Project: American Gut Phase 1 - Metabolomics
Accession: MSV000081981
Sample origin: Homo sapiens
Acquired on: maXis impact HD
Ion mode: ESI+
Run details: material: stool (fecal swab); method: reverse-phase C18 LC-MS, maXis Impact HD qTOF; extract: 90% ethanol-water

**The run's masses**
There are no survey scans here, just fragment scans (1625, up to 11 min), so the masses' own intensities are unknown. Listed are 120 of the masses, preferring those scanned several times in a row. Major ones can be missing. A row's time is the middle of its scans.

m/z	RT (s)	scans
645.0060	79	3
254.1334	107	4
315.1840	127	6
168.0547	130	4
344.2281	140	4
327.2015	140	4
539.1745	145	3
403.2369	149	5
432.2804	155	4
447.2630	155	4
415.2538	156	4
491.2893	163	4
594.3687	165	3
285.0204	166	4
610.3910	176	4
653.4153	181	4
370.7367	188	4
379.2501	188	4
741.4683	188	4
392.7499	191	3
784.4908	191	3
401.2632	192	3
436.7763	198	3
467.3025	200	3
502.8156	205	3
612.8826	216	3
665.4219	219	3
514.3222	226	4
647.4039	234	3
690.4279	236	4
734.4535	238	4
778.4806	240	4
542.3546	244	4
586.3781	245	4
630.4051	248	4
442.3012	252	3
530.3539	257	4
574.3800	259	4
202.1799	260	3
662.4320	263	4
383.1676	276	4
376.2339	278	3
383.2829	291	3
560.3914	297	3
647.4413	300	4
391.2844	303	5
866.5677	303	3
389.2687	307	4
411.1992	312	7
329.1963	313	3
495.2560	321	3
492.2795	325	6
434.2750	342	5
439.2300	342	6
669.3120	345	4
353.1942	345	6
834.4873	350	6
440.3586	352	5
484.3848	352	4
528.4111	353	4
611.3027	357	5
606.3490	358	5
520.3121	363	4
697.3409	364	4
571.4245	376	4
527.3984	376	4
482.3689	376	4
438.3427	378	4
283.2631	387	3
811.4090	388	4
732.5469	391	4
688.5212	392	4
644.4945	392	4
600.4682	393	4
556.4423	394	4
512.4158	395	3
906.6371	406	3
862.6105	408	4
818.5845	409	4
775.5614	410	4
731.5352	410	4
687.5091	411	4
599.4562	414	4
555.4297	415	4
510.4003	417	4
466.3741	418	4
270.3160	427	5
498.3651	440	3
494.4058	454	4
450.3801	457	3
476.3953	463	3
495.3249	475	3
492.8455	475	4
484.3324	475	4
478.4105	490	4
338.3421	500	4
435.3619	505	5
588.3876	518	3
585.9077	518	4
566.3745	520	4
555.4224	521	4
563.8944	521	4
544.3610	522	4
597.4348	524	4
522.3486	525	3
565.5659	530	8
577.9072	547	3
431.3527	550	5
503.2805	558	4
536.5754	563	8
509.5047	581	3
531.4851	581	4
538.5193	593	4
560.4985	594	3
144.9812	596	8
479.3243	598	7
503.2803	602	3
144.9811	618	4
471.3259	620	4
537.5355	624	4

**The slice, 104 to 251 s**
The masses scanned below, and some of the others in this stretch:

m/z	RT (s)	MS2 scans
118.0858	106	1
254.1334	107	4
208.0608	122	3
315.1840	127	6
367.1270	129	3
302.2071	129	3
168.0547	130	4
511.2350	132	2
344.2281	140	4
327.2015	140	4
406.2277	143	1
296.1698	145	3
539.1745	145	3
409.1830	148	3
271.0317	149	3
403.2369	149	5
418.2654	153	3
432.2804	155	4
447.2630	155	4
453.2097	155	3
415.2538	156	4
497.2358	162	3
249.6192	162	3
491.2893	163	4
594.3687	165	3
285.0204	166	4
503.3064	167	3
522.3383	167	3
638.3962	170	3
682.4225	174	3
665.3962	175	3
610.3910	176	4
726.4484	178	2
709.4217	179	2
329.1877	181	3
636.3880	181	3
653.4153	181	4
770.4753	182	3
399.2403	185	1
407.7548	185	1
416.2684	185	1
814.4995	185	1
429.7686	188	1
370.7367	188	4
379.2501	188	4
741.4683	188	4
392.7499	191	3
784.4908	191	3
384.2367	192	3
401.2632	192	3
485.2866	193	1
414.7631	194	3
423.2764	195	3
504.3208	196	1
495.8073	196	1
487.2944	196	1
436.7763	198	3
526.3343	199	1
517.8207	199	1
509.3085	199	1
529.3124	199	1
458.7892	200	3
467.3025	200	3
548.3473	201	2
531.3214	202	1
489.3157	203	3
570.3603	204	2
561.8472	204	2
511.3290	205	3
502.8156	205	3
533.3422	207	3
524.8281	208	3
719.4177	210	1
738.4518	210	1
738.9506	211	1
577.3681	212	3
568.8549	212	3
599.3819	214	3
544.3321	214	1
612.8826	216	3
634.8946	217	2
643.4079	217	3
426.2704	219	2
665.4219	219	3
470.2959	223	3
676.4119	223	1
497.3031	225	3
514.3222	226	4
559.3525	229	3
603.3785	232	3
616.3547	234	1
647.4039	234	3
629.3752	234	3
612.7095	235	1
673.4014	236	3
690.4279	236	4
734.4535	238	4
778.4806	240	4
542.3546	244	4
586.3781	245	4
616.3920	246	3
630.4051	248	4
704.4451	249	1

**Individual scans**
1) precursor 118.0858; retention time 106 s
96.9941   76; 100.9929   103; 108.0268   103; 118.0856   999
Tentative composition C5H12NO2+.

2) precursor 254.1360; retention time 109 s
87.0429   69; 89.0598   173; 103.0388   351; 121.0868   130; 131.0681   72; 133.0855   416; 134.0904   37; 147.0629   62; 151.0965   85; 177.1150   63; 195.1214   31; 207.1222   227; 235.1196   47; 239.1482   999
C11H21NNaO4+; most likely C11H21NO4 as [M+Na]+. No structure assigned. This ion alone may not settle the call.
Assigned peaks: 151.0965 C6H15O4+; 103.0388 C4H7O3+; 89.0598 C4H9O2+; 87.0429 C4H7O2+

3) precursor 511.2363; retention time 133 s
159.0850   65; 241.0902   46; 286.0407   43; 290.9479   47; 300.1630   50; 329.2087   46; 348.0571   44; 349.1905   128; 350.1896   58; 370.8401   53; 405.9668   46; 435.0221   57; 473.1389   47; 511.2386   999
Tentative composition C20H40NaO13+. This ion alone may not settle the call.

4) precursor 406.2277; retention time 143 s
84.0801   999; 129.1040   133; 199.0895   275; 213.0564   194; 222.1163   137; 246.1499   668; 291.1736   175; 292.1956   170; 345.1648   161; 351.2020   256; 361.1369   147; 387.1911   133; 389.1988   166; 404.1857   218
Mass differences fit NH3 to 389.1988. By mass alone: 84.0801 C5H10N+. Often a marker: 84.0801 (lysine or pipecolate immonium); isomers are possible. No confident formula. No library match.

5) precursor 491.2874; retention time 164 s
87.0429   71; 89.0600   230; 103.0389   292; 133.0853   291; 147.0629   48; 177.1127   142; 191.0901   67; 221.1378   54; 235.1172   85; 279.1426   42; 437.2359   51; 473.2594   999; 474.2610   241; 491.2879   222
By mass alone: 103.0389 C4H7O3+, 89.0600 C4H9O2+, 87.0429 C4H7O2+. Often a marker: 89.0600 (polyethylene glycol unit); isomers are possible. No confident formula. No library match.

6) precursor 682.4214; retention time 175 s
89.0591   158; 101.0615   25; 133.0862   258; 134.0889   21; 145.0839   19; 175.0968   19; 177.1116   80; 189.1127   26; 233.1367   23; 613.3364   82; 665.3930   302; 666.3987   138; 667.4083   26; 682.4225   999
C29H64NO16+; most likely C29H60O16 as [M+NH4]+. No structure assigned.
Assigned peaks: 682.4225 precursor; 665.3930 C29H61O16+ (NH3 lost); 233.1367 C11H21O5+; 189.1127 C9H17O4+; 175.0968 C8H15O4+; 89.0591 C4H9O2+
Structure candidates for C29H60O16 [M+NH4]+, most likely first: OCCOCCOCCOCCOCCOCCOCCOCC(O)COCCOCCOCCOCCOCCOCCO (in silico) 11%; other 89%

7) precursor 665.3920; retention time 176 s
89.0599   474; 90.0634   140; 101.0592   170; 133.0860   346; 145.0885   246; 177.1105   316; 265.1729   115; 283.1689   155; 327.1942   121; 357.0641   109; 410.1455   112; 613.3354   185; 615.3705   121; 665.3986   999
Appears at about the same time as scan 6, and the two masses fit one molecule, C29H60O16, as [M+NH4]+ there and [M+H]+ here. That would make the ion C29H61O16+.

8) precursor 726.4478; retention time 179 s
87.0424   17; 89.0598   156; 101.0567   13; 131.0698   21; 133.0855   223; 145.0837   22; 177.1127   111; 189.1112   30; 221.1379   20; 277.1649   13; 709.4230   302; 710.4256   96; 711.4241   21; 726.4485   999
C31H68NO17+; most likely C31H64O17 as [M+NH4]+. No structure assigned.
Assigned peaks: 726.4485 precursor; 709.4230 C31H65O17+ (NH3 lost); 277.1649 C13H25O6+; 221.1379 C10H21O5+; 189.1112 C9H17O4+; 131.0698 C6H11O3+; 89.0598 C4H9O2+
Structure candidates for C31H64O17 [M+NH4]+, most likely first: OCCOCCOCCOCCOCCOCCOCCOCC(O)COCCOCCOCCOCCOCCOCCOCCO (in silico) 10%; other 90%

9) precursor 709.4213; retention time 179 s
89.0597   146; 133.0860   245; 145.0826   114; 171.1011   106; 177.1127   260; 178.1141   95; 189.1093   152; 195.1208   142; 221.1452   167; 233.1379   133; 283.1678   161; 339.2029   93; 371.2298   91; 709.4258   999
Elutes with scan 8, and the two masses fit one molecule, C31H64O17, as [M+NH4]+ there and [M+H]+ here. Without that clue: By mass alone: 89.0597 C4H9O2+. Often a marker: 89.0597 (polyethylene glycol unit); isomers are possible. No confident formula. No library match.

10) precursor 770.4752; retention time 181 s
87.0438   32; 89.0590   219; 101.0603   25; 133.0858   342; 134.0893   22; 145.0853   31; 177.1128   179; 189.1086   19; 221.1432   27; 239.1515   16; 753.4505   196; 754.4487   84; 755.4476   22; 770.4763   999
Tentative composition C33H72NO18+.
Assigned peaks: 770.4763 precursor; 753.4505 C33H69O18+ (NH3 lost); 145.0853 C7H13O3+; 101.0603 C5H9O2+; 89.0590 C4H9O2+; 87.0438 C4H7O2+

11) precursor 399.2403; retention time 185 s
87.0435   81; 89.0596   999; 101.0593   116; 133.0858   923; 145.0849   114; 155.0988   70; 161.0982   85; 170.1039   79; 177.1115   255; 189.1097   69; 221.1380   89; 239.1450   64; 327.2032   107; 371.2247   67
By mass alone: 89.0596 C4H9O2+, 87.0435 C4H7O2+. Often a marker: 89.0596 (polyethylene glycol unit); isomers are possible. No confident formula. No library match.

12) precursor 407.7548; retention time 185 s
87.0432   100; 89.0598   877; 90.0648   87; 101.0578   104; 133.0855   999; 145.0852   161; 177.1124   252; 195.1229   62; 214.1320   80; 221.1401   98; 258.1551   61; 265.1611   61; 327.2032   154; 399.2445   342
By mass alone: 89.0598 C4H9O2+, 87.0432 C4H7O2+. Often a marker: 89.0598 (polyethylene glycol unit); isomers are possible. No confident formula. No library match.

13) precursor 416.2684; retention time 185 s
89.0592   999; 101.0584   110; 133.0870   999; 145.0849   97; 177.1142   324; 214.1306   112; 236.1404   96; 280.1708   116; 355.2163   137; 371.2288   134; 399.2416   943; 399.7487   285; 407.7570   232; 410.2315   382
Mass differences fit NH3 to 399.2416. By mass alone: 89.0592 C4H9O2+. Often a marker: 89.0592 (polyethylene glycol unit); isomers are possible. No confident formula. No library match.

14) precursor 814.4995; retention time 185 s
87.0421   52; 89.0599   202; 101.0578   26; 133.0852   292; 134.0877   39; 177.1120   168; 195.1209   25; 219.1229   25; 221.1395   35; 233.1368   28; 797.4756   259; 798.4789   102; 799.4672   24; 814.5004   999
By mass alone: 89.0599 C4H9O2+. Often a marker: 89.0599 (polyethylene glycol unit); isomers are possible. No confident formula. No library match.

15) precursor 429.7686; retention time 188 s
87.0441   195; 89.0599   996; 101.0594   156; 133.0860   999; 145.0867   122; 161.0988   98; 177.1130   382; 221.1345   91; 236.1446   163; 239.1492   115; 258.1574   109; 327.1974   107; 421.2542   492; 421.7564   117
By mass alone: 89.0599 C4H9O2+, 87.0441 C4H7O2+. Often a marker: 89.0599 (polyethylene glycol unit); isomers are possible. No confident formula. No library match.

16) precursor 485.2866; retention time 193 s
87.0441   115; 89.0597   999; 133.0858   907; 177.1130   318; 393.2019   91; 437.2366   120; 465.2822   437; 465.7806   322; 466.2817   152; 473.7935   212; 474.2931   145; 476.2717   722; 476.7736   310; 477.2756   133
By mass alone: 89.0597 C4H9O2+, 87.0441 C4H7O2+. Often a marker: 89.0597 (polyethylene glycol unit); isomers are possible. No confident formula. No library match.

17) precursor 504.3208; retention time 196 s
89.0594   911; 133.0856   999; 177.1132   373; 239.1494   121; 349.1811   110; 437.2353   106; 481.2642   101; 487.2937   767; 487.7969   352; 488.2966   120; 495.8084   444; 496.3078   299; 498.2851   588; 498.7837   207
Mass differences fit NH3 to 487.2937. By mass alone: 89.0594 C4H9O2+. Often a marker: 89.0594 (polyethylene glycol unit); isomers are possible. No confident formula. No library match.

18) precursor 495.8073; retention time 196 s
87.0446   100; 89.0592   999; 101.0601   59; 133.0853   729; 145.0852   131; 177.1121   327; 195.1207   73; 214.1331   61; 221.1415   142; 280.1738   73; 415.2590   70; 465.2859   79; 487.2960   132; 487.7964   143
By mass alone: 101.0601 C5H9O2+, 89.0592 C4H9O2+, 87.0446 C4H7O2+. Often a marker: 89.0592 (polyethylene glycol unit); isomers are possible. No confident formula. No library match.

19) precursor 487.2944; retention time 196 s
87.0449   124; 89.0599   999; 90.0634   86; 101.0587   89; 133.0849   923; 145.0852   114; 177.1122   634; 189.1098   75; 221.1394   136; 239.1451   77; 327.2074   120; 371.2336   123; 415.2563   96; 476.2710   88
By mass alone: 89.0599 C4H9O2+, 87.0449 C4H7O2+. Often a marker: 89.0599 (polyethylene glycol unit); isomers are possible. No confident formula. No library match.

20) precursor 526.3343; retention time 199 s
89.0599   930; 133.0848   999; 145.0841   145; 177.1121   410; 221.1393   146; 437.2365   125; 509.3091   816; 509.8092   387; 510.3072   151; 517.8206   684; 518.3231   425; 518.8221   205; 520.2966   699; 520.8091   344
Mass differences fit NH3 to 509.3091. By mass alone: 89.0599 C4H9O2+. Often a marker: 89.0599 (polyethylene glycol unit); isomers are possible. Formula candidates: C28H48NO8+, score 0.13. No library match.

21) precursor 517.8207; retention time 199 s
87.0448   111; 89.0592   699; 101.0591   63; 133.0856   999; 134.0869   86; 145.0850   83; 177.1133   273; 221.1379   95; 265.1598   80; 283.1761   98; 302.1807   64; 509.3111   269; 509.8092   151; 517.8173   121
By mass alone: 89.0592 C4H9O2+, 87.0448 C4H7O2+. Often a marker: 89.0592 (polyethylene glycol unit); isomers are possible. No confident formula. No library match.

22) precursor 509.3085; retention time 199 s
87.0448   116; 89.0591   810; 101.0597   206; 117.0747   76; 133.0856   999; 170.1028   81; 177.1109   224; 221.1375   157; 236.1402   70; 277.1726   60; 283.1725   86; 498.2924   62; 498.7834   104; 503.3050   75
Tentative composition C26H46NaO8+. A better scan would help confirm this.
Assigned peaks: 221.1375 C10H21O5+; 101.0597 C5H9O2+; 89.0591 C4H9O2+; 87.0448 C4H7O2+

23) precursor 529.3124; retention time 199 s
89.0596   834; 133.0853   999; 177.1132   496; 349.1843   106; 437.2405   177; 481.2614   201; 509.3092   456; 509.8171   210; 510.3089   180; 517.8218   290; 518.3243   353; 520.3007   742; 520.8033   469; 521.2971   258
By mass alone: 89.0596 C4H9O2+. Often a marker: 89.0596 (polyethylene glycol unit); isomers are possible. No confident formula. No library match.

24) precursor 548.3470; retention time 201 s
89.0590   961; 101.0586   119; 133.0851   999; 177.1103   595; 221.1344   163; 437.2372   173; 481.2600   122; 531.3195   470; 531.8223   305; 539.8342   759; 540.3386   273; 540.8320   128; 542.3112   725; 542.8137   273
Mass differences fit NH3 to 531.3195. By mass alone: 89.0590 C4H9O2+. Often a marker: 89.0590 (polyethylene glycol unit); isomers are possible. No confident formula. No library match.

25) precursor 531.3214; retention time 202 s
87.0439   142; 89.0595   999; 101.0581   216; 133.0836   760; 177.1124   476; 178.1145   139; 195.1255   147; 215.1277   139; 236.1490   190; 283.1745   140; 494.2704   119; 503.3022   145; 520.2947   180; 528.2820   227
By mass alone: 89.0595 C4H9O2+, 87.0439 C4H7O2+. Often a marker: 89.0595 (polyethylene glycol unit); isomers are possible. No confident formula. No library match.

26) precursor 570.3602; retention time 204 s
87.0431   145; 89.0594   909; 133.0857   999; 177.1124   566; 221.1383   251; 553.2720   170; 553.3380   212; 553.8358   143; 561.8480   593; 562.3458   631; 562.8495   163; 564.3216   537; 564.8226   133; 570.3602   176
By mass alone: 89.0594 C4H9O2+, 87.0431 C4H7O2+. Often a marker: 89.0594 (polyethylene glycol unit); isomers are possible. No confident formula. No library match.

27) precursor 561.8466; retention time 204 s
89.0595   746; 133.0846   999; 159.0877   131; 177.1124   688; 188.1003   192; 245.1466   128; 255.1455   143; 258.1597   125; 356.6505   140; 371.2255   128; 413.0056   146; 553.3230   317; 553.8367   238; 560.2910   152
By mass alone: 89.0595 C4H9O2+. Often a marker: 89.0595 (polyethylene glycol unit); isomers are possible. No confident formula. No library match.

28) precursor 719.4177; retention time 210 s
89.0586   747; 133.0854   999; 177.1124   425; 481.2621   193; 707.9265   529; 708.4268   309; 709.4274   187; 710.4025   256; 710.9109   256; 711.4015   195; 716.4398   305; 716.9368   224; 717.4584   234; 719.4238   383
By mass alone: 89.0586 C4H9O2+. Often a marker: 89.0586 (polyethylene glycol unit); isomers are possible. No confident formula. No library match.

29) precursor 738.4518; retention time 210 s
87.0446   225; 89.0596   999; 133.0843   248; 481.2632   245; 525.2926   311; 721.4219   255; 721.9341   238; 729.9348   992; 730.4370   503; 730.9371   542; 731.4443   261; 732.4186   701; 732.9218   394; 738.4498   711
Mass differences fit NH3 to 721.4219. By mass alone: 89.0596 C4H9O2+, 87.0446 C4H7O2+. Often a marker: 89.0596 (polyethylene glycol unit); isomers are possible. No confident formula. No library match.

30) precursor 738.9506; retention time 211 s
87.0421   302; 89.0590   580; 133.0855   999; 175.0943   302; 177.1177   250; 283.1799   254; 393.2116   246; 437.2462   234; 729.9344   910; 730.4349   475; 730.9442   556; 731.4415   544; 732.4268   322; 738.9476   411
By mass alone: 89.0590 C4H9O2+. Often a marker: 89.0590 (polyethylene glycol unit); isomers are possible. No confident formula. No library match.

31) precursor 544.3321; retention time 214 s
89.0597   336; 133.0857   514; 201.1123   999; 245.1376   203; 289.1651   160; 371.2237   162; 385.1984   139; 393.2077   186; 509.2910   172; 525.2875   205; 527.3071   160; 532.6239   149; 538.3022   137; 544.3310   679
[M+NH4]+ of C24H46O12; best candidate, uncertain: O=C(CCCCCCC(=O)OCCOCCOCCOCCO)OCCOCCOCCOCCO. A better scan would help confirm this.
Assigned peaks: 544.3310 precursor; 527.3071 C24H47O12+ (NH3 lost); 289.1651 C14H25O6+; 245.1376 C12H21O5+; 201.1123 C10H17O4+; 89.0597 C4H9O2+
Structure candidates for C24H46O12 [M+NH4]+, most likely first: O=C(CCCCCCC(=O)OCCOCCOCCOCCO)OCCOCCOCCOCCO 54%; other 46%

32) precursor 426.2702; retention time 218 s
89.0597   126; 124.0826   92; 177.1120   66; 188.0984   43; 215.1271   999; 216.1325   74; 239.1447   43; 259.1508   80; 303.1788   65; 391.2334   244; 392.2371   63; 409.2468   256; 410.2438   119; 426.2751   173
C19H40NO9+; most likely C19H36O9 as [M+NH4]+. No structure assigned. A better scan would help confirm this.
Assigned peaks: 391.2334 C19H35O8+ (H2O + NH3 lost); 215.1271 C11H19O4+; 89.0597 C4H9O2+
Structure candidates for C19H36O9 [M+NH4]+, most likely first: O=C(O)CCCCCCCC(=O)OCCOCCOCCOCCOCCO (in silico) 11%; other 89%

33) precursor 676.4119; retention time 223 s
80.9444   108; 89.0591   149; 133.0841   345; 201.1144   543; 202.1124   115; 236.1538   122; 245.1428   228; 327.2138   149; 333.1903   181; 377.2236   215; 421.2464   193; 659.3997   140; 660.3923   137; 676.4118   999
By mass alone: 89.0591 C4H9O2+. Often a marker: 89.0591 (polyethylene glycol unit); isomers are possible. No confident formula. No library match.

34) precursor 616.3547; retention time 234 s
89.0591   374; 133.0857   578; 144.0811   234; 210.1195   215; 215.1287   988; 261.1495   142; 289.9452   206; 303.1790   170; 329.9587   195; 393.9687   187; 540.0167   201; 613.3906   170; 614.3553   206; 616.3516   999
By mass alone: 144.0811 C10H10N+, 89.0591 C4H9O2+. Often a marker: 89.0591 (polyethylene glycol unit); isomers are possible. No confident formula. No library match.

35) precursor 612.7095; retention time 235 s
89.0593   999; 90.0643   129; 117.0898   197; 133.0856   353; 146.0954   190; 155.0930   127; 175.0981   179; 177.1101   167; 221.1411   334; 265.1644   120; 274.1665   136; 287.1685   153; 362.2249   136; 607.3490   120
By mass alone: 146.0954 C10H12N+, 89.0593 C4H9O2+. Often a marker: 89.0593 (polyethylene glycol unit); isomers are possible. No confident formula. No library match.

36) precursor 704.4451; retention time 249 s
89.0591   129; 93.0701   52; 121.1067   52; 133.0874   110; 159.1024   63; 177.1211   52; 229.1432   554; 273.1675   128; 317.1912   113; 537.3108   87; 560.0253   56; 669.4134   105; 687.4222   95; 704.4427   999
C32H66NO15+; most likely C32H62O15 as [M+NH4]+. No structure assigned. A better scan would help confirm this.
Assigned peaks: 704.4427 precursor; 317.1912 C23H25O+; 273.1675 C14H25O5+; 229.1432 C12H21O4+; 93.0701 C7H9+; 89.0591 C4H9O2+
Structure candidates for C32H62O15 [M+NH4]+, most likely first: O=C(O)CCCCCCCCC(=O)OCCOCCOCCOCCOCCOCCOCCOCCOCCOCCOCCO (in silico) 10%; O=C(CCCCCCCCC(=O)OCCOCCOCCOCCOCCOCCO)OCCOCCOCCOCCOCCO (in silico) 3%; other 87%

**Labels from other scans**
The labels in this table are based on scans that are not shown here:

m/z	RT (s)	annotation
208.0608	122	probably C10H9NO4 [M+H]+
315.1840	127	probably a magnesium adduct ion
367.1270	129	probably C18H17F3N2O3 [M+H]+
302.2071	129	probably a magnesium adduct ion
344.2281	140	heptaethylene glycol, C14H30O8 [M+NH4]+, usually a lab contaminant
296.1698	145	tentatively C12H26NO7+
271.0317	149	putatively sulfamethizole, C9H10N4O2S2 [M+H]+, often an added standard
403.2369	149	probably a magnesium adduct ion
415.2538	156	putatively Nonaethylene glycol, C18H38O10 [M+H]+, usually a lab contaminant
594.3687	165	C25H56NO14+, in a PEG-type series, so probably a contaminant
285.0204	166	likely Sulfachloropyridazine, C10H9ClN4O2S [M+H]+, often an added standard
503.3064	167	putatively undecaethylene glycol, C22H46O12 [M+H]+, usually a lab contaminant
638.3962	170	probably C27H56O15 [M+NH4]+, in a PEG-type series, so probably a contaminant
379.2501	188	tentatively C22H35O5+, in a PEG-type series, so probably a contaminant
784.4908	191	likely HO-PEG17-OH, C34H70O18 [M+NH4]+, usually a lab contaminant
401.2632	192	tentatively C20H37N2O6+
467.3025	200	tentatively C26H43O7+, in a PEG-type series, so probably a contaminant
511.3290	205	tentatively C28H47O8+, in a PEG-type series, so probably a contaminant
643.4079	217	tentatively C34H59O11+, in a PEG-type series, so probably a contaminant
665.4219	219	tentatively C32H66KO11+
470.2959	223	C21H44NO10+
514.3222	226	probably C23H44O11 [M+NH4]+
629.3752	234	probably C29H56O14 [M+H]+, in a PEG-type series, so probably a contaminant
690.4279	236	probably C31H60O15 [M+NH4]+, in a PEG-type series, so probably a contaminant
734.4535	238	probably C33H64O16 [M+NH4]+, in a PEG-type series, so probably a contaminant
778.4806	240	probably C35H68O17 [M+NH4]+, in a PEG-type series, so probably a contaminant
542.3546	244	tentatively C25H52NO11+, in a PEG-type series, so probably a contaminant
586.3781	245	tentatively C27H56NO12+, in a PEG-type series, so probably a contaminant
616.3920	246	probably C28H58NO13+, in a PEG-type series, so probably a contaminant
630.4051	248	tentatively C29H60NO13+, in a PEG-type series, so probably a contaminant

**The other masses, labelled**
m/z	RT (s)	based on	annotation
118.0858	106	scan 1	tentatively C5H12NO2+
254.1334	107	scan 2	probably C11H21NO4 [M+Na]+
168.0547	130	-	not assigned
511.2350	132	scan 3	tentatively C20H40NaO13+
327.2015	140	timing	probably [M+H]+ of the molecule that gives 344.2281 (heptaethylene glycol), usually a lab contaminant
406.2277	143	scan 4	not assigned
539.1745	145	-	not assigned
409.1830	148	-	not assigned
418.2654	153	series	probably an ethoxylated polymer, in a series with steps of C2H4O
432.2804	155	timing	probably [M+NH4]+ of the molecule that gives 415.2538 (putatively Nonaethylene glycol), usually a lab contaminant
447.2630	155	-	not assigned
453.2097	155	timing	probably [M+K]+ of the molecule that gives 415.2538 (putatively Nonaethylene glycol), usually a lab contaminant
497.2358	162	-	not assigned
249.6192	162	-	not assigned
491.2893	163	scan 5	not assigned
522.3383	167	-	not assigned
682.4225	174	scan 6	probably C29H60O16 [M+NH4]+, in a PEG-type series, so probably a contaminant
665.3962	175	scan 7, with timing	probably [M+H]+ of the molecule that gives 682.4225 (C29H60O16), in a PEG-type series, so probably a contaminant
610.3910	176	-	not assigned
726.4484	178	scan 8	probably C31H64O17 [M+NH4]+, in a PEG-type series, so probably a contaminant
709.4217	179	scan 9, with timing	probably [M+H]+ of the molecule that gives 726.4484 (C31H64O17), in a PEG-type series, so probably a contaminant
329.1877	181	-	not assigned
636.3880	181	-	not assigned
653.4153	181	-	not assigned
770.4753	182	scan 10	tentatively C33H72NO18+, in a PEG-type series, so probably a contaminant
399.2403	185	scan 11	not assigned
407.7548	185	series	probably an ethoxylated polymer, in a series with steps of C2H4O
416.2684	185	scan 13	not assigned
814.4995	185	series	probably an ethoxylated polymer, in a series with steps of C2H4O
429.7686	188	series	probably an ethoxylated polymer, in a series with steps of C2H4O
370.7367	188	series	probably an ethoxylated polymer, in a series with steps of C2H4O
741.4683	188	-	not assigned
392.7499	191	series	probably an ethoxylated polymer, in a series with steps of C2H4O
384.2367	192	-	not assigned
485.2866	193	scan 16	not assigned
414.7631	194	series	probably an ethoxylated polymer, in a series with steps of C2H4O
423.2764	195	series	probably an ethoxylated polymer, in a series with steps of C2H4O
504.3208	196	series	probably an ethoxylated polymer, in a series with steps of C2H4O
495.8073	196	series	probably an ethoxylated polymer, in a series with steps of C2H4O
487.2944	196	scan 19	not assigned
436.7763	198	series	probably an ethoxylated polymer, in a series with steps of C2H4O
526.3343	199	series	probably an ethoxylated polymer, in a series with steps of C2H4O
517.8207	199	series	probably an ethoxylated polymer, in a series with steps of C2H4O
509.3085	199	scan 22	tentatively C26H46NaO8+
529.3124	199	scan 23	not assigned
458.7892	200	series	probably an ethoxylated polymer, in a series with steps of C2H4O
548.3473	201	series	probably an ethoxylated polymer, in a series with steps of C2H4O
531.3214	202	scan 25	not assigned
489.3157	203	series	probably an ethoxylated polymer, in a series with steps of C2H4O
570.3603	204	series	probably an ethoxylated polymer, in a series with steps of C2H4O
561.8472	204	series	probably an ethoxylated polymer, in a series with steps of C2H4O
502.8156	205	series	probably an ethoxylated polymer, in a series with steps of C2H4O
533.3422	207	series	probably an ethoxylated polymer, in a series with steps of C2H4O
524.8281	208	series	probably an ethoxylated polymer, in a series with steps of C2H4O
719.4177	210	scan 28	not assigned
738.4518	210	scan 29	not assigned
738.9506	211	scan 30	not assigned
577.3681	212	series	probably an ethoxylated polymer, in a series with steps of C2H4O
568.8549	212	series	probably an ethoxylated polymer, in a series with steps of C2H4O
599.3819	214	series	probably an ethoxylated polymer, in a series with steps of C2H4O
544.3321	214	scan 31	tentatively O=C(CCCCCCC(=O)OCCOCCOCCOCCO)OCCOCCOCCOCCO, C24H46O12 [M+NH4]+, usually a lab contaminant
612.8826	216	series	probably an ethoxylated polymer, in a series with steps of C2H4O
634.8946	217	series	probably an ethoxylated polymer, in a series with steps of C2H4O
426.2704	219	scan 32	probably C19H36O9 [M+NH4]+
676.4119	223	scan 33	not assigned
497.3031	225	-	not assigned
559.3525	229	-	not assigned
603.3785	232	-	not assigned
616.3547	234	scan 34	not assigned
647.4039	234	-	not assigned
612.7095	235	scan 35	not assigned
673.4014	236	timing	probably [M+H]+ of the molecule that gives 690.4279 (C31H60O15), in a PEG-type series, so probably a contaminant
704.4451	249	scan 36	probably C32H62O15 [M+NH4]+, in a PEG-type series, so probably a contaminant

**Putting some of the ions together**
- At 140 s, 2 masses probably come from one molecule, heptaethylene glycol (C14H30O8), usually a lab contaminant: 344.2281 [M+NH4]+ and 327.2015 [M+H]+.
- At 156 s, 3 masses probably come from one molecule, putatively Nonaethylene glycol (C18H38O10), usually a lab contaminant: 415.2538 [M+H]+, 432.2804 [M+NH4]+ and 453.2097 [M+K]+.
- At 174 s, 2 masses probably come from one molecule, C29H60O16, in a PEG-type series, so probably a contaminant: 682.4225 [M+NH4]+ and 665.3962 [M+H]+.
- At 178 s, 2 masses probably come from one molecule, C31H64O17, in a PEG-type series, so probably a contaminant: 726.4484 [M+NH4]+ and 709.4217 [M+H]+.
- At 236 s, 2 masses probably come from one molecule, C31H60O15, in a PEG-type series, so probably a contaminant: 690.4279 [M+NH4]+ and 673.4014 [M+H]+.